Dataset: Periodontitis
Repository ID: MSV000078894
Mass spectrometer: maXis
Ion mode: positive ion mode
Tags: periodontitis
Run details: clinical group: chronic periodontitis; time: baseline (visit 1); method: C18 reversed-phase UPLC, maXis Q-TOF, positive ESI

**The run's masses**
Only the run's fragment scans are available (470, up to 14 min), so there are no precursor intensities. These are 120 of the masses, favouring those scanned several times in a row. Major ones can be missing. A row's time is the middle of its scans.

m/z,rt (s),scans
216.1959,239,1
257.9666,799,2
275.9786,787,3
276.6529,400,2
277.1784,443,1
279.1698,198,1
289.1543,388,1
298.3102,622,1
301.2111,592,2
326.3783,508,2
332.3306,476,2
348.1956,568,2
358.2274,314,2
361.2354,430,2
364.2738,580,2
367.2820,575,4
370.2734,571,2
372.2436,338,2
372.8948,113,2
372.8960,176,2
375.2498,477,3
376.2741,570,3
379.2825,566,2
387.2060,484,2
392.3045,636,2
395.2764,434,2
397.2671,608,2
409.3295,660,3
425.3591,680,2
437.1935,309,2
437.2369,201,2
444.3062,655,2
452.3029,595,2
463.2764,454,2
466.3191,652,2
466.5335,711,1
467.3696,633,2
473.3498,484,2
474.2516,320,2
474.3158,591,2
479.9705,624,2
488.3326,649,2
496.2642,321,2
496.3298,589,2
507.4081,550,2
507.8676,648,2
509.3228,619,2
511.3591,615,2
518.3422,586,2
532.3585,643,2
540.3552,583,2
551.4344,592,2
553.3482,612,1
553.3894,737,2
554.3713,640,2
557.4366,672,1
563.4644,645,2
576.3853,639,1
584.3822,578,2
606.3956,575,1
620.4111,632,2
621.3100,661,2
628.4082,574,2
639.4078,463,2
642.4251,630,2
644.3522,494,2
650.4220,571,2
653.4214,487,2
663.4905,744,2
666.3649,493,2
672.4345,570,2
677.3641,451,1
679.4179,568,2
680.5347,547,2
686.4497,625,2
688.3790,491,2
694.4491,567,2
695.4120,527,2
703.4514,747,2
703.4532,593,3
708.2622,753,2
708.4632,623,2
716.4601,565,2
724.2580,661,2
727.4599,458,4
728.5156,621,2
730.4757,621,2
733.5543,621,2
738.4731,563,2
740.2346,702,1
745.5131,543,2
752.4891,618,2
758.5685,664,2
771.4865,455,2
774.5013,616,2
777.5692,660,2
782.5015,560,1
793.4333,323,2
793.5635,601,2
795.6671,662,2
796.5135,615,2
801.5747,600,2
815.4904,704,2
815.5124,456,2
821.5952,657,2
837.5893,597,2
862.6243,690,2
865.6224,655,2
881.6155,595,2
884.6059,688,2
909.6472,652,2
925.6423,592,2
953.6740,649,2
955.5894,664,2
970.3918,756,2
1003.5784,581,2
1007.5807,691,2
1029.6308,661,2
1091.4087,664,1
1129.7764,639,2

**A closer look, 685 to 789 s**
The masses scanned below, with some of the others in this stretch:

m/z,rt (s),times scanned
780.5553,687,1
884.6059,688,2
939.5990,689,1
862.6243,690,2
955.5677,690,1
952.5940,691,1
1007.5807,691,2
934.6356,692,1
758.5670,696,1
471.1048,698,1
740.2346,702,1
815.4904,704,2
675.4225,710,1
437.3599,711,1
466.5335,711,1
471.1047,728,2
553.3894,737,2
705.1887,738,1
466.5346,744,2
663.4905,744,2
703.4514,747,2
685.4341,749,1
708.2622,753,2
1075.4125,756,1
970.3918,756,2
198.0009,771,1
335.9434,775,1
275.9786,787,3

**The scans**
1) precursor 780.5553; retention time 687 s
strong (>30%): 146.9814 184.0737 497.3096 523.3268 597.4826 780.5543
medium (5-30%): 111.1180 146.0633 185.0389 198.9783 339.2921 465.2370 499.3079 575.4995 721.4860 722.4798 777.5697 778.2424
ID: Best ion formula, uncertain: C44H79NO8P+.

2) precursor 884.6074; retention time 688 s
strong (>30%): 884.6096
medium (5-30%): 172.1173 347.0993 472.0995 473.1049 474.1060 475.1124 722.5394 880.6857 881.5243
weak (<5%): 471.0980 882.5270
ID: Best ion formula, uncertain: C46H87NNaO13+. This scan alone may not settle the call.

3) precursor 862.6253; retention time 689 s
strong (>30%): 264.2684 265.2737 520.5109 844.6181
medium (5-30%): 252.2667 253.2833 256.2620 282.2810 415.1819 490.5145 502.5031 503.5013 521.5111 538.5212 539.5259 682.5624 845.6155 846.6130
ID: C46H87NO13, [M+H]+: Hex2Cer 18:1;O2/16:0 or an isomer (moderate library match). Belongs to dihexosylceramide.
Fragment ions:
  844.6181 C46H86NO12+ (H2O lost)
  682.5624 C40H76NO7+
  538.5212 C34H68NO3+
  520.5109 C34H66NO2+
  502.5031 C34H64NO+
  282.2810 C18H36NO+
  264.2684 C18H34N+
  256.2620 C16H34NO+
  252.2667 C17H34N+

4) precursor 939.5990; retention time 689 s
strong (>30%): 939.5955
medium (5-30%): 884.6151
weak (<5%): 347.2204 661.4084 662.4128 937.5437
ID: Tentatively CC(C)(C)c1cc(CCC(=O)OCC(CO)(COC(=O)CCc2cc(C(C)(C)C)c(O)c(C(C)(C)C)c2)COC(=O)CCc2cc(C(C)(C)C)c(O)c(C(C)(C)C)c2)cc(C(C)(C)C)c1O (C56H84O10, [M+Na]+). This scan alone may not settle the call. (p = 0.51).
Ranked candidates for C56H84O10 [M+Na]+:
  CC(C)(C)c1cc(CCC(=O)OCC(CO)(COC(=O)CCc2cc(C(C)(C)C)c(O)c(C(C)(C)C)c2)COC(=O)CCc2cc(C(C)(C)C)c(O)c(C(C)(C)C)c2)cc(C(C)(C)C)c1O, p=0.51
  something else, p=0.49

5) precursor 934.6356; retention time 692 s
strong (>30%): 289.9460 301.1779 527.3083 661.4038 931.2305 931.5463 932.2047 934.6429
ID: Best ion formula, uncertain: C56H88NO10+. Another ion of the same compound would help confirm this.

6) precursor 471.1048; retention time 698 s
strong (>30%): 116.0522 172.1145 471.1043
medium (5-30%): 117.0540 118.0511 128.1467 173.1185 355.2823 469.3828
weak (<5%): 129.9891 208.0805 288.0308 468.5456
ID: Likely aluminium adduct ion: AlC17H25O12Na+. (p = 0.61)

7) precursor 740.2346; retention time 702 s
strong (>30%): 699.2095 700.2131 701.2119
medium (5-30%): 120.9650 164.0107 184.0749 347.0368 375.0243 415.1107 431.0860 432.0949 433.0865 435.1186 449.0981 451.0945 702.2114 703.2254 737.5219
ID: Candidate ion formulas, none certain: C40H38NO13+, score 0.10. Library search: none.

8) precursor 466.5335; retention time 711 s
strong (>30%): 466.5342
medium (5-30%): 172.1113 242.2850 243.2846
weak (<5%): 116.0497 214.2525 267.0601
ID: Composition C32H68N+; not identified further.

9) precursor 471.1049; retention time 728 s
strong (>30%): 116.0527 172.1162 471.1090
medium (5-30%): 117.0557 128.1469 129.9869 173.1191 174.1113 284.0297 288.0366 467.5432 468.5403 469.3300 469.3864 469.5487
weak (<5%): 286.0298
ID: Candidate ion formulas, none certain: C19H23N2O10S+, score 0.11. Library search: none.

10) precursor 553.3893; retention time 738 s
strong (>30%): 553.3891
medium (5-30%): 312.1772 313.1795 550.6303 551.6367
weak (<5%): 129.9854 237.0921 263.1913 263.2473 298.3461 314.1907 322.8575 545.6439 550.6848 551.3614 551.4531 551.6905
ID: Best ion formula, uncertain: C30H58NaO5S+. This scan alone may not settle the call. (p = 0.69).
Fragment ions:
  553.3891 C30H58NaO5S+ (precursor)
  313.1795 C15H30NaO3S+
Ranked candidates for C30H58O5S [M+Na]+:
  Didodecyl 3,3'-sulphinylbispropionate, CCCCCCCCCCCCOC(=O)CC[S+]([O-])CCC(=O)OCCCCCCCCCCCC, p=0.24
  something else, p=0.76

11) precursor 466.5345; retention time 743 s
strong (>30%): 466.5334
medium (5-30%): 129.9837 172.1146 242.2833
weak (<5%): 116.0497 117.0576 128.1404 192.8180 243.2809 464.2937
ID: Best ion formula, uncertain: C32H68N+.

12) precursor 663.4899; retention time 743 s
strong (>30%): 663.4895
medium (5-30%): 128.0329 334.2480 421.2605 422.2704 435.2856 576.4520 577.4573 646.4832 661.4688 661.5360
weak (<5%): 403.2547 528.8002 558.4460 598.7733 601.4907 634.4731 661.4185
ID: Best ion formula, uncertain: C36H68N2NaO7+. (p = 0.53).
Fragment ions:
  663.4895 C36H68N2NaO7+ (precursor)
  634.4731 C35H65NNaO7+ (CH3N lost)
  601.4907 C35H66N2NaO4+ (CH2O3 lost)
  558.4460 C33H61NNaO4+
  435.2856 C22H40N2NaO5+
  421.2605 C22H38NaO6+
Ranked candidates for C36H68N2O7 [M+Na]+:
  CC(C)CCCCCCCCCCCC(=O)OC(CCCCCCCCCCC(C)C)CC(=O)NCC(=O)NC(CO)C(=O)O, p=0.46
  something else, p=0.54

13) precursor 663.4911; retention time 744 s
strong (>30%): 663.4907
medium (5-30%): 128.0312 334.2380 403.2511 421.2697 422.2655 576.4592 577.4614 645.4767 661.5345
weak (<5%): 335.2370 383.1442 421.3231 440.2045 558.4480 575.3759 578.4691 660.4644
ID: Tentatively Topostin D (D640), CCCCCCCCCCCCCC(CC(=O)NCC(=O)NC(CO)C(=O)O)OC(=O)CCCCCCCCCCCC(C)C or a related isomer (C36H68N2O7, [M+Na]+). (p = 0.52).
Fragment ions:
  663.4907 C36H68N2NaO7+ (precursor)
  645.4767 C36H66N2NaO6+ (H2O lost)
  421.2697 C21H38N2NaO5+
  128.0312 C3H7NNaO3+

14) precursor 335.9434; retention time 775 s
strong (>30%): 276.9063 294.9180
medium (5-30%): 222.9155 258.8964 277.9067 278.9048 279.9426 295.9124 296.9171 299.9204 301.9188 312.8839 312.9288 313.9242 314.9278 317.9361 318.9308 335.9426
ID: Likely inorganic or metal-containing ion. (p = 0.80)

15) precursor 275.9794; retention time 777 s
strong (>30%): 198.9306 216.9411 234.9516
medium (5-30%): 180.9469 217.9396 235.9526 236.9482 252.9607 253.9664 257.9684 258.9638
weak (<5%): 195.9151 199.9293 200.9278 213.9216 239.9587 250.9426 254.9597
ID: Likely inorganic or metal-containing ion. (p = 0.80)

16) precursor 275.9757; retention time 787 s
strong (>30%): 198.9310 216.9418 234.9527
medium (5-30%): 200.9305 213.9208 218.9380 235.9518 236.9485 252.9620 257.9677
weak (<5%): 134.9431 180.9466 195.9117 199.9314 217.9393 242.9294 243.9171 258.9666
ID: Likely inorganic or metal-containing ion. (p = 0.80)

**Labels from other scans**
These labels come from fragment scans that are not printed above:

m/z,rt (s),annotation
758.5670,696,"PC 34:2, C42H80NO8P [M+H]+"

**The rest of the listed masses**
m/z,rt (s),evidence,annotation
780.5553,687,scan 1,tentatively C44H79NO8P+
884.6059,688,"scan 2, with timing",probably [M+Na]+ of the molecule that gives 862.6243 (tentatively Hex2Cer 18:1;O2/16:0 or an isomer)
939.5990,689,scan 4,"tentatively CC(C)(C)c1cc(CCC(=O)OCC(CO)(COC(=O)CCc2cc(C(C)(C)C)c(O)c(C(C)(C)C)c2)COC(=O)CCc2cc(C(C)(C)C)c(O)c(C(C)(C)C)c2)cc(C(C)(C)C)c1O, C56H84O10 [M+Na]+, usually a lab contaminant"
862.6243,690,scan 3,"tentatively Hex2Cer 18:1;O2/16:0 or an isomer, C46H87NO13 [M+H]+"
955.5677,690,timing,"probably [M+K]+ of the molecule that gives 939.5990 (C56H84O10), usually a lab contaminant"
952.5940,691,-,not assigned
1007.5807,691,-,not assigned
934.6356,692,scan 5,tentatively C56H88NO10+
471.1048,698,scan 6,probably an aluminium adduct ion
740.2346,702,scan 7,not assigned
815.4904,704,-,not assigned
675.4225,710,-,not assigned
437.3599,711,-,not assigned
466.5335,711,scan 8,probably C32H68N+
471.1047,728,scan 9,not assigned
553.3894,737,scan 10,tentatively C30H58NaO5S+
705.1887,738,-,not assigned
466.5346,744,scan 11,tentatively C32H68N+
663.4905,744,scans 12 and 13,"tentatively Topostin D (D640) or an isomer, C36H68N2O7 [M+Na]+"
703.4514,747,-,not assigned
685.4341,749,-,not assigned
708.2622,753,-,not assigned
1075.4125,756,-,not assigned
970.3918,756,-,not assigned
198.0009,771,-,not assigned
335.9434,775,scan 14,probably an inorganic or metal-containing ion
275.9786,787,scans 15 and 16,probably an inorganic or metal-containing ion

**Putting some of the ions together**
- At 689 s, 2 masses probably come from one molecule, tentatively CC(C)(C)c1cc(CCC(=O)OCC(CO)(COC(=O)CCc2cc(C(C)(C)C)c(O)c(C(C)(C)C)c2)COC(=O)CCc2cc(C(C)(C)C)c(O)c(C(C)(C)C)c2)cc(C(C)(C)C)c1O (C56H84O10), usually a lab contaminant: 939.5990 [M+Na]+ and 955.5677 [M+K]+.
- At 690 s, 2 masses probably come from one molecule, tentatively Hex2Cer 18:1;O2/16:0 or an isomer (C46H87NO13): 862.6243 [M+H]+ and 884.6059 [M+Na]+.